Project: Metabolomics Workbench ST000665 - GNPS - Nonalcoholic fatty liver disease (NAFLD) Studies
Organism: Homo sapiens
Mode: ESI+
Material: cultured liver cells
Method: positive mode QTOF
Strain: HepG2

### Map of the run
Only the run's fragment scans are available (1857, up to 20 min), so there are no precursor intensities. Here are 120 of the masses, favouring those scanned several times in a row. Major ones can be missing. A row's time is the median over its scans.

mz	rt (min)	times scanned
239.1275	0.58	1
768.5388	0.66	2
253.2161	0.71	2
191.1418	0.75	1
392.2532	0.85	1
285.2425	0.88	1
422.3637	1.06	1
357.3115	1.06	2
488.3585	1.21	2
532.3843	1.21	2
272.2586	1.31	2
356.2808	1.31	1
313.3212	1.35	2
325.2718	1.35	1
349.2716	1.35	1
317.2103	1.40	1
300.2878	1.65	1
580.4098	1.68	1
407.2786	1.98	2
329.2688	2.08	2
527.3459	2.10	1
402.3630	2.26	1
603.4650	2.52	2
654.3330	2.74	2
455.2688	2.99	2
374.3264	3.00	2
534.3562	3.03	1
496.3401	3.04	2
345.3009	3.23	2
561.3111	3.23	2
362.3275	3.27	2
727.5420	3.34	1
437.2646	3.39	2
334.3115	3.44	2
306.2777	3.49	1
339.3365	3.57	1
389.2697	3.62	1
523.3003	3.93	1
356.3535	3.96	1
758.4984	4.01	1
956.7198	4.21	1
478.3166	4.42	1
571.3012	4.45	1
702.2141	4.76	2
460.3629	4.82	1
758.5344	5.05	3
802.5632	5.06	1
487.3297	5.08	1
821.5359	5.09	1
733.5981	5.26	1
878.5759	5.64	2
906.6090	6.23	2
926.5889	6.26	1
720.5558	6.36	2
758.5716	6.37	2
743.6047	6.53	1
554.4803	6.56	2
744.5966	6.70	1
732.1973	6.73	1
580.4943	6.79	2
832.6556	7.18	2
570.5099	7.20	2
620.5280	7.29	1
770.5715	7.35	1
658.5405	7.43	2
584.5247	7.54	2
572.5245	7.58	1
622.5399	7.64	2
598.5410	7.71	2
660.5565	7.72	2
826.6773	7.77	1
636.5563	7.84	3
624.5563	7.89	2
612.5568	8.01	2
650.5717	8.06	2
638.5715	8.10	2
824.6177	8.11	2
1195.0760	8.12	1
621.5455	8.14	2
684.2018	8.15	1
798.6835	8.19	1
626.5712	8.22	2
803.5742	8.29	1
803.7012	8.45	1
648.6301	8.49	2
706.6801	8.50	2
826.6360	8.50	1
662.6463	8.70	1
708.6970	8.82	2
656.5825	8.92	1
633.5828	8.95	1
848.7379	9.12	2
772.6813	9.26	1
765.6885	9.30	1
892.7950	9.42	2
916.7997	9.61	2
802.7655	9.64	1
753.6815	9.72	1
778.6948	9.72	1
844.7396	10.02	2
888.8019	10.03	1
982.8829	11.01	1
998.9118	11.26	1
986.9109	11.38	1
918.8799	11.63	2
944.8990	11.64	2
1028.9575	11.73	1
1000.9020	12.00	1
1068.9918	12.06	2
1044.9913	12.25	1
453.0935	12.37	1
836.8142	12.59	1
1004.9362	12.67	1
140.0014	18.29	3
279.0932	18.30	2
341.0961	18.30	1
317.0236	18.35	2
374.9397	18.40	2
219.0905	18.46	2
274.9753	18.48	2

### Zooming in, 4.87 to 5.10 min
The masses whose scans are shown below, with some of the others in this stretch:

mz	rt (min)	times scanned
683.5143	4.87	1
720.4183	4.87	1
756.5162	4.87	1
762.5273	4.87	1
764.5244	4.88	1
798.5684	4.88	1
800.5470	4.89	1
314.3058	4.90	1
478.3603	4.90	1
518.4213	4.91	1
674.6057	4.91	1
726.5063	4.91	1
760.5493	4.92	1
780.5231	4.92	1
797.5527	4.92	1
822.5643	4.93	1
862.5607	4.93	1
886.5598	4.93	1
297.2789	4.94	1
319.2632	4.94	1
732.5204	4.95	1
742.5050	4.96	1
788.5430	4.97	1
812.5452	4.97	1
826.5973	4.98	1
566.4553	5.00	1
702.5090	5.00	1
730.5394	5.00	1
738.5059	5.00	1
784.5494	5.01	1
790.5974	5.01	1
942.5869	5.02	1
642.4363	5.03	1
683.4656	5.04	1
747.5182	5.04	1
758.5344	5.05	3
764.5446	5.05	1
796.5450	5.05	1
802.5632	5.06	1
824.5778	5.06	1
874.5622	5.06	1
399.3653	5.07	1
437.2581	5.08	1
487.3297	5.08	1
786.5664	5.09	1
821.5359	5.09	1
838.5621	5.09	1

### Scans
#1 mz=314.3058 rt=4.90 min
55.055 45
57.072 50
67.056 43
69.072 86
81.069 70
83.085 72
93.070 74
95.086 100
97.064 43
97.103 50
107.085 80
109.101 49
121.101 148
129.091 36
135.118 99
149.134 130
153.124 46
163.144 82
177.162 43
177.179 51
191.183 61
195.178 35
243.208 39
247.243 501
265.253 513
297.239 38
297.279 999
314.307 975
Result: Likely the lipid FA 18:1 methyl ester (C19H36O2, [M+NH4]+).
Peak assignments: 55.055: C4H7+; 81.069: C6H9+; 83.085: C6H11+; 93.070: C7H9+; 95.086: C7H11+; 97.064: C6H9O+; 107.085: C8H11+; 109.101: C8H13+; 121.101: C9H13+; 135.118: C10H15+; 149.134: C11H17+; 247.243: C18H31+; 265.253: C18H33O+; 297.279: C19H37O2+; 314.307: C19H40NO2+ precursor

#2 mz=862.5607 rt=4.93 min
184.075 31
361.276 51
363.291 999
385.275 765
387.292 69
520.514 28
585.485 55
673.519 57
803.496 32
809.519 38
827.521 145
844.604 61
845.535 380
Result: Best ion formula, uncertain: C48H81NO10P+.
Peak assignments: 361.276: C23H37O3+; 363.291: C23H39O3+; 387.292: C25H39O3+; 827.521: C48H76O9P+; 845.535: C48H78O10P+

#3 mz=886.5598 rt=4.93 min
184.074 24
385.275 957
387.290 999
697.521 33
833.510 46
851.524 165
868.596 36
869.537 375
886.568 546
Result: Ion C50H81NO10P+, likely [M+NH4]+ of C50H77O10P; structure open. Likely class: Glycerophospholipids.
Peak assignments: 387.290: C25H39O3+; 833.510: C50H74O8P+; 851.524: C50H76O9P+; 869.537: C50H78O10P+; 886.568: C50H81NO10P+ precursor

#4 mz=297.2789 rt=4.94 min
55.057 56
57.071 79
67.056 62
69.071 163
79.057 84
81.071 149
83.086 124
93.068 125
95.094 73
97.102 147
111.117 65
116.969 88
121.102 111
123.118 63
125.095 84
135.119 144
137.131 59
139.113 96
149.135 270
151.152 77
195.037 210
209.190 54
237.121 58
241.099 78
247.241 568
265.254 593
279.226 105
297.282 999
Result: Elutes with scan 1, and the two masses fit one molecule, C19H36O2, as [M+NH4]+ there and [M+H]+ here. The ion is then C19H37O2+.
Peak assignments: 57.071: C4H9+; 67.056: C5H7+; 69.071: C5H9+; 81.071: C6H9+; 83.086: C6H11+; 97.102: C7H13+; 111.117: C8H15+; 121.102: C9H13+; 123.118: C9H15+; 139.113: C9H15O+; 209.190: C14H25O+; 247.241: C18H31+; 265.254: C18H33O+; 297.282: C19H37O2+ precursor

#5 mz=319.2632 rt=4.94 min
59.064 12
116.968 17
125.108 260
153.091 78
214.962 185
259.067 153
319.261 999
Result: Comes out with scan 1, and the two masses fit one molecule, C19H36O2, as [M+NH4]+ there and [M+Na]+ here. The ion is then C19H36NaO2+.

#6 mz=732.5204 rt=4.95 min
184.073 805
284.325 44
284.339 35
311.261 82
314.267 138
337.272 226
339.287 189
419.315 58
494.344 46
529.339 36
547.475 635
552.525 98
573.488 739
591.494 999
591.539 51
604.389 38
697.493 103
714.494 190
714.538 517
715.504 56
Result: Best ion formula, uncertain: C39H75NO9P+. Likely class: Glycerophospholipids. This scan alone may not settle the call.
Peak assignments: 184.073: C5H15NO4P+; 314.267: C18H36NO3+; 337.272: C21H37O3+; 419.315: C26H43O4+; 547.475: C35H63O4+; 573.488: C37H65O4+; 591.494: C37H68O3P+; 591.539: C38H71O4+

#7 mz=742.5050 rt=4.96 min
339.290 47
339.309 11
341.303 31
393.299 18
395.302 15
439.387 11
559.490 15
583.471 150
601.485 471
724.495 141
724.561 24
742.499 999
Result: Best ion formula, uncertain: C40H73NO9P+.
Peak assignments: 339.290: C21H39O3+; 601.485: C38H65O5+; 724.495: C40H71NO8P+; 742.499: C40H73NO9P+ precursor

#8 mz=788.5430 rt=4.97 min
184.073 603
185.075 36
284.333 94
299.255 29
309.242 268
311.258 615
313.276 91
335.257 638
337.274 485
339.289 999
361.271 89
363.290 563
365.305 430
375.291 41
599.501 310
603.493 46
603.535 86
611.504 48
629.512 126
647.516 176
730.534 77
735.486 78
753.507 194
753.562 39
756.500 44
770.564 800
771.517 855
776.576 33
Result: The ion is C42H79NO10P+. Likely class: Glycerophospholipids.
Peak assignments: 184.073: C5H15NO4P+; 284.333: C19H42N+; 309.242: C19H33O3+; 311.258: C19H35O3+; 313.276: C19H37O3+; 335.257: C21H35O3+; 337.274: C21H37O3+; 339.289: C21H39O3+; 363.290: C23H39O3+; 365.305: C23H41O3+; 375.291: C24H39O3+; 603.493: C38H68O3P+; 603.535: C39H71O4+; 753.507: C42H74O9P+; 771.517: C42H76O10P+

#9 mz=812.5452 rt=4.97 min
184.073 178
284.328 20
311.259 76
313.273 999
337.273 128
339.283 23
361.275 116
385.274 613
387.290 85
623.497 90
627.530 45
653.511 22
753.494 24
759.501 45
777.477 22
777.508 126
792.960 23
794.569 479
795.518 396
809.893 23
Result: The ion is C44H79NO10P+. Likely class: Glycerophospholipids.
Peak assignments: 184.073: C5H15NO4P+; 311.259: C19H35O3+; 313.273: C19H37O3+; 337.273: C21H37O3+; 361.275: C23H37O3+; 387.290: C25H39O3+; 759.501: C44H72O8P+; 777.508: C44H74O9P+; 795.518: C44H76O10P+

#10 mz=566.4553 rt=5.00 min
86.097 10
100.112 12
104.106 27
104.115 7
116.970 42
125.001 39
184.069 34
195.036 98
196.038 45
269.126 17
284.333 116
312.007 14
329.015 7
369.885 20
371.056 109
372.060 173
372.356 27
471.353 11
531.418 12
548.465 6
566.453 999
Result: By mass alone: 104.106 C5H14NO+, 100.112 C6H14N+, 86.097 C5H12N+. Often a marker: 104.106 (choline); isomers are possible.

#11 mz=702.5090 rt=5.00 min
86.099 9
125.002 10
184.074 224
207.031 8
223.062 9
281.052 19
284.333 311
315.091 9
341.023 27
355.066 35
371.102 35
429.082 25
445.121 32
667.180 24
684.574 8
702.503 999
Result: Lipid: PC 30:2 (C38H72NO8P, [M+H]+).
Peak assignments: 184.074: C5H15NO4P+; 284.333: C19H42N+; 702.503: C38H73NO8P+ precursor

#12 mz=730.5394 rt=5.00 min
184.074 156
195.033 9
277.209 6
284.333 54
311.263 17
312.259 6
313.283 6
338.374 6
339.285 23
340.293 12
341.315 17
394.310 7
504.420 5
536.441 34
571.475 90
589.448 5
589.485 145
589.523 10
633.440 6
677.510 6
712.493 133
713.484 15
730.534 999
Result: The ion is C40H77NO8P+. Likely class: Glycerophospholipids.
Peak assignments: 184.074: C5H15NO4P+; 284.333: C19H42N+; 536.441: C29H63NO5P+; 571.475: C37H63O4+; 589.485: C37H65O5+; 589.523: C38H69O4+; 730.534: C40H77NO8P+ precursor

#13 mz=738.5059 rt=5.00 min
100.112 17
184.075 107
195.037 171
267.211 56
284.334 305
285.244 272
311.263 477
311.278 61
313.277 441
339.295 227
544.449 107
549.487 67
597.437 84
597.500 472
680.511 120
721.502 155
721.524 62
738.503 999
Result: Best ion formula, uncertain: C41H73NO8P+.
Peak assignments: 284.334: C19H42N+; 285.244: C17H33O3+; 549.487: C35H65O4+; 597.500: C36H70O4P+; 738.503: C41H73NO8P+ precursor

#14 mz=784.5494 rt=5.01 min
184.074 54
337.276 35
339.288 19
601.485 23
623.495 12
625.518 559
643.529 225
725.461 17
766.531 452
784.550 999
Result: Best ion formula, uncertain: C43H79NO9P+. Likely class: Glycerophospholipids.
Peak assignments: 184.074: C5H15NO4P+; 337.276: C21H37O3+; 601.485: C38H65O5+; 643.529: C41H71O5+; 784.550: C43H79NO9P+ precursor

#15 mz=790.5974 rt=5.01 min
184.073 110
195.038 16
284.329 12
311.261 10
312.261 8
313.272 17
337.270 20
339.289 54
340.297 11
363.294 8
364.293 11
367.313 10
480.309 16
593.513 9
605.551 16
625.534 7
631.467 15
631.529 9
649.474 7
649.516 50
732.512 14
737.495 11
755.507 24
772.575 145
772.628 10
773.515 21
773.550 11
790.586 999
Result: Best ion formula, uncertain: C43H85NO9P+.
Peak assignments: 184.073: C5H15NO4P+; 313.272: C19H37O3+; 339.289: C21H39O3+; 480.309: C23H47NO7P+; 593.513: C37H69O5+; 605.551: C39H73O4+; 625.534: C38H74O4P+; 631.529: C40H71O5+; 649.516: C36H74O7P+

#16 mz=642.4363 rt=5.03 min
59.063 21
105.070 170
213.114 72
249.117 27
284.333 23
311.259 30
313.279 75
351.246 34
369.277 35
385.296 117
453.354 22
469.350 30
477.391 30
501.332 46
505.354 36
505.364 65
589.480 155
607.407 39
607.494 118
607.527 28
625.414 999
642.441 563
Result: Precursor loses NH3 to 625.414. By mass alone: 105.070 C8H9+.

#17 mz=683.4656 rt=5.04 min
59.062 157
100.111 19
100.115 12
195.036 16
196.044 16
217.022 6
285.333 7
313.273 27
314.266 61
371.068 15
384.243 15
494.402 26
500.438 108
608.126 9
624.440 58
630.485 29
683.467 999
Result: Best ion formula, uncertain: C38H68O8P+. This ion alone may not settle the call.

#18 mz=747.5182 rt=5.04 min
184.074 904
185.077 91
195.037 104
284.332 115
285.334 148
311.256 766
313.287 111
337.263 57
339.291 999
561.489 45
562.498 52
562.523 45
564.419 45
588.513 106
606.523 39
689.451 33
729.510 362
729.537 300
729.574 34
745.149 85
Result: Precursor loses H2O to 729.510.

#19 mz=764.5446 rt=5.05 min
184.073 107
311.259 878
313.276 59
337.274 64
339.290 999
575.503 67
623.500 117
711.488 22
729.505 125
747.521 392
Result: Best ion formula, uncertain: C40H79NO10P+.
Peak assignments: 184.073: C5H15NO4P+; 311.259: C19H35O3+; 313.276: C19H37O3+; 337.274: C21H37O3+; 339.290: C21H39O3+; 575.503: C37H67O4+; 623.500: C34H72O7P+; 729.505: C40H74O9P+; 747.521: C40H76O10P+

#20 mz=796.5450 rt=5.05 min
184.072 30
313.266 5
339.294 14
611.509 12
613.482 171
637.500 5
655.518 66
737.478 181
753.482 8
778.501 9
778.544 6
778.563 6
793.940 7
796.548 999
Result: Best ion formula, uncertain: C42H80NNaO9P+. Likely class: Glycerophospholipids.
Peak assignments: 611.509: C40H67O4+; 737.478: C39H71NaO9P+; 796.548: C42H80NNaO9P+ precursor

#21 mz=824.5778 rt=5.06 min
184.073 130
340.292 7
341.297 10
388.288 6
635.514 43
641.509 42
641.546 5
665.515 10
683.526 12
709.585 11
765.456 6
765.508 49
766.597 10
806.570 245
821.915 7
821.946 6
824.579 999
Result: Best ion formula, uncertain: C46H83NO9P+.
Peak assignments: 184.073: C5H15NO4P+; 765.508: C43H74O9P+; 806.570: C46H81NO8P+; 824.579: C46H83NO9P+ precursor

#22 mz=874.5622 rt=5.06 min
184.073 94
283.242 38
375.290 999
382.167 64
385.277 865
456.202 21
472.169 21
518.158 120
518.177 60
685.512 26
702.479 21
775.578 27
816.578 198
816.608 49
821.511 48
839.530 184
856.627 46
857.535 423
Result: Precursor loses NH3 to 857.535, H2O + NH3 to 839.530. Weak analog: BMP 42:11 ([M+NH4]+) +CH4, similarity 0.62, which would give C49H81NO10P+.

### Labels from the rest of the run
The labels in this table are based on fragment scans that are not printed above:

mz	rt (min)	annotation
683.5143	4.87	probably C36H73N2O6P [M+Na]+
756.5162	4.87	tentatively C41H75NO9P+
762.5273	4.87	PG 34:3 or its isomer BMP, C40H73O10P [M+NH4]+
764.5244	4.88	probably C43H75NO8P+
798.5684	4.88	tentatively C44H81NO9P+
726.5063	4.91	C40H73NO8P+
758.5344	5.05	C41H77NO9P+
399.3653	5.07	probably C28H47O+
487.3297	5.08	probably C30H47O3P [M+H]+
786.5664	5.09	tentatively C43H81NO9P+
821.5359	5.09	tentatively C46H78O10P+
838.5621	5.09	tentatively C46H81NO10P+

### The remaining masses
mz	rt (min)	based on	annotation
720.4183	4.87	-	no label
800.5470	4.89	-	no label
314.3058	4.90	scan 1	likely FA 18:1 methyl ester, C19H36O2 [M+NH4]+
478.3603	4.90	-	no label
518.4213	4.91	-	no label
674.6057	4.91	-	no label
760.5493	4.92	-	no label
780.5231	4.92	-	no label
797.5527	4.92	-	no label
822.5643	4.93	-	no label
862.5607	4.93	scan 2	tentatively C48H81NO10P+
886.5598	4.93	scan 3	probably C50H77O10P [M+NH4]+
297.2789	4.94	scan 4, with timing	probably [M+H]+ of the molecule that gives 314.3058 (likely FA 18:1 methyl ester)
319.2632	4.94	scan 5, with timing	probably [M+Na]+ of the molecule that gives 314.3058 (likely FA 18:1 methyl ester)
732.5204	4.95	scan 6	tentatively C39H75NO9P+
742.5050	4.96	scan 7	tentatively C40H73NO9P+
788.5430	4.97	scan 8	C42H79NO10P+
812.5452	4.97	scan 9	C44H79NO10P+
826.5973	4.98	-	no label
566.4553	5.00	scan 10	no label
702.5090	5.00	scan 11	PC 30:2, C38H72NO8P [M+H]+
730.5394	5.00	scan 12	C40H77NO8P+
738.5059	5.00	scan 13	tentatively C41H73NO8P+
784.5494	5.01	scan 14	tentatively C43H79NO9P+
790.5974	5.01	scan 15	tentatively C43H85NO9P+
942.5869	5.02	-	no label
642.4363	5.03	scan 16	no label
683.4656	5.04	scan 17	tentatively C38H68O8P+
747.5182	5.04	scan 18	no label
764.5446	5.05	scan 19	tentatively C40H79NO10P+
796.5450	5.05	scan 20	tentatively C42H80NNaO9P+
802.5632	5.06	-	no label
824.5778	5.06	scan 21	tentatively C46H83NO9P+
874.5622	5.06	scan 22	no label
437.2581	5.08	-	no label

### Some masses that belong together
- At 4.90 min, 3 masses probably come from one molecule, likely FA 18:1 methyl ester (C19H36O2): 314.3058 [M+NH4]+, 297.2789 [M+H]+ and 319.2632 [M+Na]+.